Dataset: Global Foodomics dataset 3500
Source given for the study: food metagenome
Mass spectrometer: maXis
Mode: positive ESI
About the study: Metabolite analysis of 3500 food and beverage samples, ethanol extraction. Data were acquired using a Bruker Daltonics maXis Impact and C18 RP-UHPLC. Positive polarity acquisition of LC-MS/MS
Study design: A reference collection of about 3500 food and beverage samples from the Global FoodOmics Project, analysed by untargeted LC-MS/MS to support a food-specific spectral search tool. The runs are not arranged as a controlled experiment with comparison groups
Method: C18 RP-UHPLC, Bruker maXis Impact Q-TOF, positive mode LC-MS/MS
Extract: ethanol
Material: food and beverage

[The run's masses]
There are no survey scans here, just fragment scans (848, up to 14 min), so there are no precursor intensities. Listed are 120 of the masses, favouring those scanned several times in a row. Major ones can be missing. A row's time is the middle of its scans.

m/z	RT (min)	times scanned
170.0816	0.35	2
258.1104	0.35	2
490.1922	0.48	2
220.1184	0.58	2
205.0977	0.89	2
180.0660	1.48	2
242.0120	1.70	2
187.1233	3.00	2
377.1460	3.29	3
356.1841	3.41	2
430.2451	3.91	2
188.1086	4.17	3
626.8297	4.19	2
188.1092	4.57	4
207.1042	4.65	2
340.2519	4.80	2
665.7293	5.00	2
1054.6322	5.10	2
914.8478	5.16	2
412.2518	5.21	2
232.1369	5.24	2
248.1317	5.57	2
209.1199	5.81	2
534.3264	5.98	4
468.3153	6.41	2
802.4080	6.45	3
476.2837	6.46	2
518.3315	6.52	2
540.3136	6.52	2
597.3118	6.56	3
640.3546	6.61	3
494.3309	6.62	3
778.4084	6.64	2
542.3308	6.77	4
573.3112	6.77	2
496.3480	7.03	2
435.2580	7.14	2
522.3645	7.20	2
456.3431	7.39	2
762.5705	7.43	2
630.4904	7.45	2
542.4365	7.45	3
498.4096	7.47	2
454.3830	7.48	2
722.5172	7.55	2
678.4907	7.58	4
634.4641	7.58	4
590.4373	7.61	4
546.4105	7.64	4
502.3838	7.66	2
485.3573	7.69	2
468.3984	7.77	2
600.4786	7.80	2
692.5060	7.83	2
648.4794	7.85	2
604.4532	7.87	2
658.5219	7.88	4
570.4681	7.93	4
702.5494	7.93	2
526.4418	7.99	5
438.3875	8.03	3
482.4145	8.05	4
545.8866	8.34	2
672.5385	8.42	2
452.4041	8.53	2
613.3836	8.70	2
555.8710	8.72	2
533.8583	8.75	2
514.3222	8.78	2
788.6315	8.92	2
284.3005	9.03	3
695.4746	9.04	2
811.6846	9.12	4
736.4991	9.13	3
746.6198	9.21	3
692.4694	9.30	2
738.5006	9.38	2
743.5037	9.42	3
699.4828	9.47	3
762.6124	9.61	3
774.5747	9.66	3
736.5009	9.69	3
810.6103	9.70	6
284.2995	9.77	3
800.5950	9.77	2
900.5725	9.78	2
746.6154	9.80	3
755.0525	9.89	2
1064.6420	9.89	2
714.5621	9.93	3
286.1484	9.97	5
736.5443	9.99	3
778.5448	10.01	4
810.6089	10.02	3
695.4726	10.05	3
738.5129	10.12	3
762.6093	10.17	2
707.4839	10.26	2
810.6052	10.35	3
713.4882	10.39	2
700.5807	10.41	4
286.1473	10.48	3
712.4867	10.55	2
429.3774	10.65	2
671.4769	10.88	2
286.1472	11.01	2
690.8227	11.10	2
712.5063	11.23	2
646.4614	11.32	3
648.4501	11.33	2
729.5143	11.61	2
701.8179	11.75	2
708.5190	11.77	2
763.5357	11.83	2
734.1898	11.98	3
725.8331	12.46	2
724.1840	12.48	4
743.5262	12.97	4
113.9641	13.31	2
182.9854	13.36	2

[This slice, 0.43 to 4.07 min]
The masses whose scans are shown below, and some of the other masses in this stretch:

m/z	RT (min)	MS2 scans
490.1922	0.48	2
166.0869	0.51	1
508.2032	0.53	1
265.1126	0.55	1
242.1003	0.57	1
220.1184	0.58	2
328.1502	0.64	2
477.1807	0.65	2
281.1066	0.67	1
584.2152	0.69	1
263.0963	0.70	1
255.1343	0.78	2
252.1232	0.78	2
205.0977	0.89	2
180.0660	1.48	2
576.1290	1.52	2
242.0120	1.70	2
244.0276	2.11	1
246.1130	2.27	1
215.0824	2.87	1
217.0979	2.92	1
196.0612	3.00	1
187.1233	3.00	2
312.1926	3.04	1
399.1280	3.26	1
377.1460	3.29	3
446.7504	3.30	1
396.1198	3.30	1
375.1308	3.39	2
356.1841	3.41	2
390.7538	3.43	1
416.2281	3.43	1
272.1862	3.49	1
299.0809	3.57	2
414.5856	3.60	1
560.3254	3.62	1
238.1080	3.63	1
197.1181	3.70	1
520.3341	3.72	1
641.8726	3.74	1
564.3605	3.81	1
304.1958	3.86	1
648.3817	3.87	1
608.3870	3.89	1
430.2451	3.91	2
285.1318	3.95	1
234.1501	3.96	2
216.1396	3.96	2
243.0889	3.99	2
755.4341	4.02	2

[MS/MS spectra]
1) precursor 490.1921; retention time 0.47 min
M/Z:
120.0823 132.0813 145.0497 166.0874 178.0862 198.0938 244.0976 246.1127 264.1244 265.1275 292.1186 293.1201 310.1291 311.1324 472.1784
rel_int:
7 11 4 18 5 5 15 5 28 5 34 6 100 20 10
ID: Ion C21H32NO12+, likely [M+H]+ of C21H31NO12; structure open.
Peaks: 310.1291: C15H20NO6+ loss of C6H12O6; 292.1186: C15H18NO5+ loss of C6H14O7; 264.1244: C14H18NO4+; 246.1127: C14H16NO3+; 244.0976: C14H14NO3+; 178.0862: C10H12NO2+; 166.0874: C9H12NO2+; 145.0497: C6H9O4+; 132.0813: C9H10N+; 120.0823: C8H10N+
Candidates for C21H31NO12 [M+H]+, with the chance of each: 0.24 O=C(O)C(Cc1ccccc1)NCC1(O)OCC(O)C(OC2OC(CO)C(O)C(O)C2O)C1O; 0.06 O=C(O)C(Cc1ccccc1)NCC1(O)OC(CO)C(OC2OC(CO)C(O)C(O)C2O)C1O (in silico); 0.70 something else

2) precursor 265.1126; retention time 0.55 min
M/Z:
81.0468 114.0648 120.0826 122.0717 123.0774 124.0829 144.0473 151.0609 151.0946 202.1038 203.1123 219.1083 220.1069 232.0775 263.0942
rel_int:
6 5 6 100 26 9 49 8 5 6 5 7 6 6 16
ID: Low-mass fragments fit 122.0717 C6H8N3+. No formula scored well. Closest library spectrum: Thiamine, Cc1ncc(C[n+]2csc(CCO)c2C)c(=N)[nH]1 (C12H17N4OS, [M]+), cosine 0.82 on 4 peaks; too weak to name it.

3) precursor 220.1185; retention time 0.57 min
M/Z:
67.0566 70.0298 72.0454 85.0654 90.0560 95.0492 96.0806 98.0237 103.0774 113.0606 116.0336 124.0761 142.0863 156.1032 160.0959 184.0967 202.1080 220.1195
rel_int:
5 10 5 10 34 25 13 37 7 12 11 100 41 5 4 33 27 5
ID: Formula C9H17NO5, ion [M+H]+. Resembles pantothenic acid (OC(C(=O)NCCC(=O)O)C(C)(C)CO) but not peak for peak; possibly an isomer.
Peaks: 202.1080: C9H16NO4+ loss of H2O; 184.0967: C9H14NO3+ loss of 2 H2O; 156.1032: C8H14NO2+ loss of CH2O2 + H2O; 142.0863: C7H12NO2+ loss of C2H6O3; 124.0761: C7H10NO+; 113.0606: C6H9O2+ loss of C3H9NO3; 98.0237: C4H4NO2+; 96.0806: C6H10N+ loss of C3H8O5; 95.0492: C6H7O+; 90.0560: C3H8NO2+ loss of C6H10O3; 85.0654: C5H9O+ loss of C4H9NO4; 72.0454: C3H6NO+ loss of C6H12O4; 70.0298: C3H4NO+ loss of C6H14O4

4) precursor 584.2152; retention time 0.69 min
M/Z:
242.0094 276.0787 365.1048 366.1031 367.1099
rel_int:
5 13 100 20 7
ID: Tentative composition C21H39NNaO16+. This ion alone may not settle the call.

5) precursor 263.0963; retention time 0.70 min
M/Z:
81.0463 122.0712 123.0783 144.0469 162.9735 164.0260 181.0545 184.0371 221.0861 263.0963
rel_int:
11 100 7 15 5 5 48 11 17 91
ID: Ion C12H15N4OS+, likely [M+H]+ of C12H14N4OS; structure open.
Peaks: 263.0963: C12H15N4OS+ precursor; 221.0861: C10H13N4S+ loss of C2H2O; 181.0545: C7H9N4S+ loss of C5H6O; 122.0712: C6H8N3+ loss of C6H7NOS
Candidates, with the chance of each: 0.35 Thiochrome, CC1=C(CCO)SC2=Nc3nc(C)ncc3CN21 as [M+H]+; 0.11 thiamine(1+) aldehyde, Cc1ncc(C[n+]2csc(CC=O)c2C)c(N)n1 as [M]+; 0.04 CNc1ncc(CSc2cc(O)ccc2N)cn1 as [M+H]+; 0.50 something else

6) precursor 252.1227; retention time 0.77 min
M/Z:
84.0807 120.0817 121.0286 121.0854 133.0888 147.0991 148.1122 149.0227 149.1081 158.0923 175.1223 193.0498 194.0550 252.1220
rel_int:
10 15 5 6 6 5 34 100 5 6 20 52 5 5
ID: The ion is C13H18NO4+.

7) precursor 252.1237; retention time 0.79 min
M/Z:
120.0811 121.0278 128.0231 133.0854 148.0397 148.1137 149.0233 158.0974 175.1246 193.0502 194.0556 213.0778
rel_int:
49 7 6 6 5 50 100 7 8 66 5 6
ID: The ion is C13H18NO4+.
Peaks: 193.0502: C10H9O4+ loss of C3H9N; 158.0974: C11H12N+ loss of C2H6O4; 149.0233: C8H5O3+ loss of C5H13NO; 148.1137: C10H14N+ loss of C3H4O4; 148.0397: C8H6NO2+ loss of C5H12O2; 120.0811: C8H10N+ loss of C5H8O4

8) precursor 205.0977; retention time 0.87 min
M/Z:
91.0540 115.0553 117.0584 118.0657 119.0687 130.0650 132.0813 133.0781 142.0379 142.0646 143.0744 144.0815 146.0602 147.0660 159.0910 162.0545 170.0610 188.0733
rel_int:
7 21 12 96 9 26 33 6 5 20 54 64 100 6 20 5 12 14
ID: Putatively Tryptophan (C11H12N2O2, [M+H]+): NC(Cc1c[nH]c2ccccc12)C(=O)O.
Peaks: 170.0610: C11H8NO+ loss of H2O + NH3; 146.0602: C9H8NO+ loss of C2H5NO; 144.0815: C10H10N+ loss of CH3NO2; 143.0744: C10H9N+•; 132.0813: C9H10N+ (*Cc1c[nH]c2ccccc12); 130.0650: C9H8N+ indolylmethyl (quinolinium); 118.0657: C8H8N+ (*c1c[nH]c2ccccc12); 117.0584: C8H7N+•; 115.0553: C9H7+ loss of C2H6N2O2; 91.0540: C7H7+ loss of C4H6N2O2

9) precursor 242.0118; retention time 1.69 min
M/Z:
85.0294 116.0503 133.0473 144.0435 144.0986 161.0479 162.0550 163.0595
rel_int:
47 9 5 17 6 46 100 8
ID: Ion C9H8NO5S+, likely [M+H]+ of C9H7NO5S; structure open.
Peaks: 162.0550: C9H8NO2+ loss of SO3; 161.0479: C9H7NO2+•; 116.0503: C8H6N+ loss of CH2O5S; 85.0294: C4H5O2+ loss of C5H3NO3S
Candidates for C9H7NO5S [M+H]+, with the chance of each: 0.24 (2-oxo-1H-quinolin-8-yl) hydrogen sulfate, O=c1ccc2cccc(OS(=O)(=O)O)c2[nH]1; 0.10 (8-hydroxyquinolin-5-yl) hydrogen sulfate, O=S(=O)(O)Oc1ccc(O)c2ncccc12; 0.03 2,8-Quinolinediol 2-sulfate, O=S(=O)(O)Oc1ccc2cccc(O)c2n1; 0.63 something else

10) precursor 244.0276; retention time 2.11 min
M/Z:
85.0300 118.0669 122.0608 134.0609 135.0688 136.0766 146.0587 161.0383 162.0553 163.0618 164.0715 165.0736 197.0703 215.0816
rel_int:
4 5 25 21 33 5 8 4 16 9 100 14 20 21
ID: Ion C9H10NO5S+, likely [M+H]+ of C9H9NO5S; structure open.
Peaks: 164.0715: C9H10NO2+ loss of SO3; 162.0553: C9H8NO2+ loss of H2O3S; 136.0766: C8H10NO+ loss of CO4S; 135.0688: C8H9NO+•; 134.0609: C8H8NO+ loss of CH2O4S; 122.0608: C7H8NO+ loss of C2H2O4S
Candidates for C9H9NO5S [M+H]+, with the chance of each: 0.20 O=C1CCc2cc(OS(=O)(=O)O)ccc2N1 (in silico); 0.80 something else

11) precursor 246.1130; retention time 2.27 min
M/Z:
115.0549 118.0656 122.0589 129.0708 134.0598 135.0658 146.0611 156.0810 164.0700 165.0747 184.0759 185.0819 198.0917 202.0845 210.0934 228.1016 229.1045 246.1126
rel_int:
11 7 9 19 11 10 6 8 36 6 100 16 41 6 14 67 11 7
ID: Precursor ion composition C14H16NO3+; no structure assigned.
Peaks: 246.1126: C14H16NO3+ precursor; 228.1016: C14H14NO2+ loss of H2O; 210.0934: C14H12NO+ loss of 2 H2O; 198.0917: C13H12NO+ loss of CH4O2; 184.0759: C12H10NO+ loss of C2H6O2; 156.0810: C11H10N+ loss of C3H6O3; 146.0611: C9H8NO+ loss of C5H8O2; 134.0598: C8H8NO+ loss of C6H8O2; 129.0708: C10H9+ loss of C4H7NO3; 118.0656: C8H8N+ loss of C6H8O3; 115.0549: C9H7+ loss of C5H9NO3

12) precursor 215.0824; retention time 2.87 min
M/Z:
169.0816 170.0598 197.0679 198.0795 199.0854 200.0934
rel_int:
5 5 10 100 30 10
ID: Tentative formulas, best first: C12H11N2O2+ 0.57. Top candidate: [M+H]+ of C12H10N2O2. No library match.

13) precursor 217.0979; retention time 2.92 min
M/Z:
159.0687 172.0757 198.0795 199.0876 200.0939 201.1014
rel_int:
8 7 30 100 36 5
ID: Ion C12H13N2O2+, likely [M+H]+ of C12H12N2O2; structure open.
Peaks: 199.0876: C12H11N2O+ loss of H2O; 198.0795: C12H10N2O+•; 172.0757: C11H10NO+ loss of CH3NO
Candidates for C12H12N2O2 [M+H]+, with the chance of each: 0.12 2-[(E)-hydroxyiminomethyl]-5,7-dimethylquinolin-8-ol, Cc1cc(C)c2ccc(C=NO)nc2c1O; 0.05 ON=C1CCc2cc3c(cc21)C(=NO)CC3; 0.03 3-hydroxyimino-4-methyl-1,2-dihydrocyclopenta[b]indol-7-ol, Cn1c2c(c3cc(O)ccc31)CCC2=NO; 0.80 something else

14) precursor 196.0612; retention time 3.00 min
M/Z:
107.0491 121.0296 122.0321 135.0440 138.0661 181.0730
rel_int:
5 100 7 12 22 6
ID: The ion is C9H10NO4+.
Peaks: 135.0440: C8H7O2+ loss of CH3NO2; 121.0296: C7H5O2+ loss of C2H5NO2; 107.0491: C7H7O+ loss of C2H3NO3

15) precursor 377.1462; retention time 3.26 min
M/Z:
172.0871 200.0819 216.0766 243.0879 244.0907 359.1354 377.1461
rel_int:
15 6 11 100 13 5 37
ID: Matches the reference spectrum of Riboflavin. Formula C17H20N4O6, ion [M+H]+, structure Cc1cc2nc3c(=O)[nH]c(=O)nc-3n(CC(O)C(O)C(O)CO)c2cc1C.
Peaks: 377.1461: C17H21N4O6+ precursor; 359.1354: C17H19N4O5+ loss of H2O; 200.0819: C11H10N3O+ loss of C6H11NO5; 172.0871: C10H10N3+

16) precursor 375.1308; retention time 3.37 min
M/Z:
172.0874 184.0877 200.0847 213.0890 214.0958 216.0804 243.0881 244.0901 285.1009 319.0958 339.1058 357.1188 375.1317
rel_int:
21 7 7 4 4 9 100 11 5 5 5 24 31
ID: Ion C17H19N4O6+, likely [M+H]+ of C17H18N4O6; structure open.
Peaks: 375.1317: C17H19N4O6+ precursor; 319.0958: C15H15N2O6+ loss of C2H4N2; 213.0890: C9H13N2O4+ loss of C8H6N2O2; 184.0877: C11H10N3+ loss of C6H9NO6; 172.0874: C10H10N3+
Candidates for C17H18N4O6 [M+H]+, with the chance of each: 0.27 Cc1cc2nc3c(=O)[nH]c(=O)nc-3n(CC(O)C(O)C(=O)CO)c2cc1C; 0.06 Cc1cc2nc3c(=O)[nH]c(=O)nc-3n(CC3OC(O)C(O)C3O)c2cc1C; 0.67 something else

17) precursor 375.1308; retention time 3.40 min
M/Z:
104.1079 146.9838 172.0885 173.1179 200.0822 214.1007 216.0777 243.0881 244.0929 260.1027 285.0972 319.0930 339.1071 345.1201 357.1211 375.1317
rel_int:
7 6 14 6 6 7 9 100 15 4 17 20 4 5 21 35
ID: Ion C17H19N4O6+, likely [M+H]+ of C17H18N4O6; structure open.
Peaks: 375.1317: C17H19N4O6+ precursor; 357.1211: C17H17N4O5+ loss of H2O; 345.1201: C16H17N4O5+ loss of CH2O; 319.0930: C15H15N2O6+ loss of C2H4N2; 285.0972: C11H15N3O6+•; 260.1027: C13H14N3O3+ loss of C4H5NO3; 216.0777: C11H10N3O2+ loss of C6H9NO4; 200.0822: C11H10N3O+ loss of C6H9NO5; 172.0885: C10H10N3+
Candidates for C17H18N4O6 [M+H]+, with the chance of each: 0.27 Cc1cc2nc3c(=O)[nH]c(=O)nc-3n(CC(O)C(O)C(=O)CO)c2cc1C; 0.06 Cc1cc2nc3c(=O)[nH]c(=O)nc-3n(CC3OC(O)C(O)C3O)c2cc1C; 0.67 something else

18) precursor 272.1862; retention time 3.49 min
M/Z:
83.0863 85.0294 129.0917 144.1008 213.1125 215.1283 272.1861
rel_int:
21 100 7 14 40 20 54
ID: The ion is C14H26NO4+.
Peaks: 272.1861: C14H26NO4+ precursor; 215.1283: C11H19O4+ loss of C3H7N; 213.1125: C11H17O4+ loss of C3H9N; 129.0917: C7H13O2+ loss of C7H13NO2; 85.0294: C4H5O2+ loss of C10H21NO2; 83.0863: C6H11+ loss of C8H15NO4

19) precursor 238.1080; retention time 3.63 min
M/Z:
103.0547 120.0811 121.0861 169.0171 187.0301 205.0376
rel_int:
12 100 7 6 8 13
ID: Ion C12H16NO4+, likely [M+H]+ of C12H15NO4; structure open.
Peaks: 120.0811: C8H10N+ loss of C4H6O4; 103.0547: C8H7+ loss of C4H9NO4
Candidates for C12H15NO4 [M+H]+, with the chance of each: 0.08 N-lactoyl-phenylalanine, CC(O)C(=O)NC(Cc1ccccc1)C(=O)O; 0.04 2-[(2S)-2-amino-3-phenylpropanoyl]oxypropanoic acid, CC(OC(=O)C(N)Cc1ccccc1)C(=O)O; 0.88 something else

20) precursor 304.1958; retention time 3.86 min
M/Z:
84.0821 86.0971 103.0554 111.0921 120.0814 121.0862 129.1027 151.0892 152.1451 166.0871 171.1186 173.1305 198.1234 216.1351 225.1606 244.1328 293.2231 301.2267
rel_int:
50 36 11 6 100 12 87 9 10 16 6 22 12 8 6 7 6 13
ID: Low-mass fragments fit 103.0554 C8H7+, 86.0971 C5H12N+, 84.0821 C5H10N+. No formula scored well. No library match.

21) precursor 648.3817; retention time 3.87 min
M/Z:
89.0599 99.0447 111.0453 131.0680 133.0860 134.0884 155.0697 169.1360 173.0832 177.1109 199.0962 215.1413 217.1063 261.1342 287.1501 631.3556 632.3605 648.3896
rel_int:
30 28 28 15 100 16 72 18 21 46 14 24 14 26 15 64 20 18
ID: The ion is C28H58NO15+. A better scan would help confirm this.

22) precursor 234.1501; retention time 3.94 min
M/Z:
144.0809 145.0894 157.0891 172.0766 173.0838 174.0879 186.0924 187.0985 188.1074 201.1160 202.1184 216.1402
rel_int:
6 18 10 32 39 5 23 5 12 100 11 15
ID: The ion is C14H20NO2+. Likely class: Indoles and derivatives.
Peaks: 216.1402: C14H18NO+ loss of H2O; 201.1160: C13H15NO+•; 188.1074: C12H14NO+ loss of C2H6O; 186.0924: C12H12NO+; 173.0838: C11H11NO+•; 172.0766: C11H10NO+; 157.0891: C11H11N+•; 145.0894: C10H11N+•; 144.0809: C10H10N+ loss of C4H10O2

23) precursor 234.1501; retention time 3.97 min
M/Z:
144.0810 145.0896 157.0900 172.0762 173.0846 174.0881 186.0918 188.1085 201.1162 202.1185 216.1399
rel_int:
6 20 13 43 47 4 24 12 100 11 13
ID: The ion is C14H20NO2+.
Peaks: 216.1399: C14H18NO+ loss of H2O; 201.1162: C13H15NO+•; 188.1085: C12H14NO+ loss of C2H6O; 186.0918: C12H12NO+; 173.0846: C11H11NO+•; 172.0762: C11H10NO+; 157.0900: C11H11N+•; 145.0896: C10H11N+•; 144.0810: C10H10N+ loss of C4H10O2

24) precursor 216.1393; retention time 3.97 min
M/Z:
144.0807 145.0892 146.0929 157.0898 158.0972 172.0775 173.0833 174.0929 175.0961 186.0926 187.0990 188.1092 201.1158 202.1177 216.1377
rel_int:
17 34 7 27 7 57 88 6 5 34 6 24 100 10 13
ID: The ion is C14H18NO+.
Peaks: 216.1377: C14H18NO+ precursor; 201.1158: C13H15NO+•; 186.0926: C12H12NO+ loss of C2H6; 174.0929: C11H12NO+ loss of C3H6; 173.0833: C11H11NO+•; 172.0775: C11H10NO+ loss of C3H8; 158.0972: C11H12N+ loss of C3H6O; 157.0898: C11H11N+•; 145.0892: C10H11N+•; 144.0807: C10H10N+ loss of C4H8O

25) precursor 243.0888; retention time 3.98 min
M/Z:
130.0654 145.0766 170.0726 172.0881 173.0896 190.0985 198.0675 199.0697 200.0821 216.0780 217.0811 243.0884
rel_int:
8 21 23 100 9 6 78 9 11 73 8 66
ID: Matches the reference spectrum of lumichrome. Formula C12H10N4O2, ion [M+H]+, structure Cc1cc2nc3[nH]c(=O)[nH]c(=O)c3nc2cc1C.
Peaks: 243.0884: C12H11N4O2+ precursor; 216.0780: C11H10N3O2+ loss of HCN; 200.0821: C11H10N3O+ loss of HNCO; 198.0675: C11H8N3O+ loss of CH3NO; 172.0881: C10H10N3+ loss of C2HNO2; 170.0726: C10H8N3+ loss of C2H3NO2; 145.0766: C9H9N2+ loss of C3H2N2O2; 130.0654: C9H8N+ loss of C3H3N3O2

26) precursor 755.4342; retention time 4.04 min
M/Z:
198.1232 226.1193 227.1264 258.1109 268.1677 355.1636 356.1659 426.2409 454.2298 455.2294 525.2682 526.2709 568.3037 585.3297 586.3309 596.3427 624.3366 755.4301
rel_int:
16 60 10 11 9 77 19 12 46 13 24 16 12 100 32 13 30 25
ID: Ion C34H59N8O11+, likely [M+H]+ of C34H58N8O11; structure open.
Peaks: 755.4301: C34H59N8O11+ precursor; 624.3366: C28H46N7O9+ loss of C6H13NO2; 526.2709: C18H38N8O10+•; 426.2409: C24H32N3O4+; 268.1677: C13H22N3O3+; 227.1264: C8H15N6O2+; 226.1193: C10H16N3O3+; 198.1232: C7H14N6O+•

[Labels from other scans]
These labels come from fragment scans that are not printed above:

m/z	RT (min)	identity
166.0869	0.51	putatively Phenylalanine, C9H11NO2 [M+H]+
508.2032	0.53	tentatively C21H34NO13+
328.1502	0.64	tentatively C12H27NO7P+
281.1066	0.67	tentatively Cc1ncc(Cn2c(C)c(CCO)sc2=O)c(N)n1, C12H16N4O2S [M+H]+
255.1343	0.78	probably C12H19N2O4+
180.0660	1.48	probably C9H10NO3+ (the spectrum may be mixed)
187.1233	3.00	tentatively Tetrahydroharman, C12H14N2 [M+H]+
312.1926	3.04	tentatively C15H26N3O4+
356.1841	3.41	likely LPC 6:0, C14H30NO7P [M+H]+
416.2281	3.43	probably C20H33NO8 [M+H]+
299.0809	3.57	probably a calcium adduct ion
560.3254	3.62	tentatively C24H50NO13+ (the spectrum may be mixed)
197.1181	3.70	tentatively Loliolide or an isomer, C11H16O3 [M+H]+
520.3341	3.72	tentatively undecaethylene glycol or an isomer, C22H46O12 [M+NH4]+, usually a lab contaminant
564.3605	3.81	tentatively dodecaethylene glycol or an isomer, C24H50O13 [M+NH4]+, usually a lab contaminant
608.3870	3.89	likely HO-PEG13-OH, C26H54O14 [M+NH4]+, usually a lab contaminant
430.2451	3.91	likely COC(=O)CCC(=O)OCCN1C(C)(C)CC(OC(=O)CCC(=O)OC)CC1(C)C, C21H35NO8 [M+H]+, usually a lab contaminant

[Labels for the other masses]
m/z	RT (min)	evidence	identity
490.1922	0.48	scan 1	probably C21H31NO12 [M+H]+
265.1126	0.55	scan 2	not assigned
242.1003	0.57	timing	probably [M+Na]+ of the molecule that gives 220.1184 (tentatively pantothenic acid or an isomer)
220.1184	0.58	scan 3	tentatively pantothenic acid or an isomer, C9H17NO5 [M+H]+
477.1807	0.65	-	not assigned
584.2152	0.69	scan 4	tentatively C21H39NNaO16+
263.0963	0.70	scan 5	probably C12H14N4OS [M+H]+
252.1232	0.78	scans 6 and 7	probably C13H18NO4+
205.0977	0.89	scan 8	putatively Tryptophan, C11H12N2O2 [M+H]+
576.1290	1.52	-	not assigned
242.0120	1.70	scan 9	probably C9H7NO5S [M+H]+
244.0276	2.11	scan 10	probably C9H9NO5S [M+H]+
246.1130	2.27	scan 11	C14H16NO3+
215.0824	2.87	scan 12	not assigned
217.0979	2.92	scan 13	probably C12H12N2O2 [M+H]+
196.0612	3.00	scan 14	C9H10NO4+
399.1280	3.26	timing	probably [M+Na]+ of the molecule that gives 377.1460 (putatively Riboflavin)
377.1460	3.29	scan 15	putatively Riboflavin, C17H20N4O6 [M+H]+
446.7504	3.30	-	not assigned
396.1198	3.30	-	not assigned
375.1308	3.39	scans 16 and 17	probably C17H18N4O6 [M+H]+
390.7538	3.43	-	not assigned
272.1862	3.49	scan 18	C14H26NO4+
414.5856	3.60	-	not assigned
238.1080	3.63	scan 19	probably C12H15NO4 [M+H]+
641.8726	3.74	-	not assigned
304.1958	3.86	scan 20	not assigned
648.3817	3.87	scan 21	probably C28H58NO15+
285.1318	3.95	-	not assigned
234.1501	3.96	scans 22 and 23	C14H20NO2+
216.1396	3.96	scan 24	C14H18NO+
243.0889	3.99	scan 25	putatively lumichrome, C12H10N4O2 [M+H]+
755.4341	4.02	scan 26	probably C34H58N8O11 [M+H]+

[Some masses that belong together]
- At 0.58 min, 2 masses probably come from one molecule, tentatively pantothenic acid or an isomer (C9H17NO5): 220.1184 [M+H]+ and 242.1003 [M+Na]+.
- At 3.29 min, 2 masses probably come from one molecule, putatively Riboflavin (C17H20N4O6): 377.1460 [M+H]+ and 399.1280 [M+Na]+.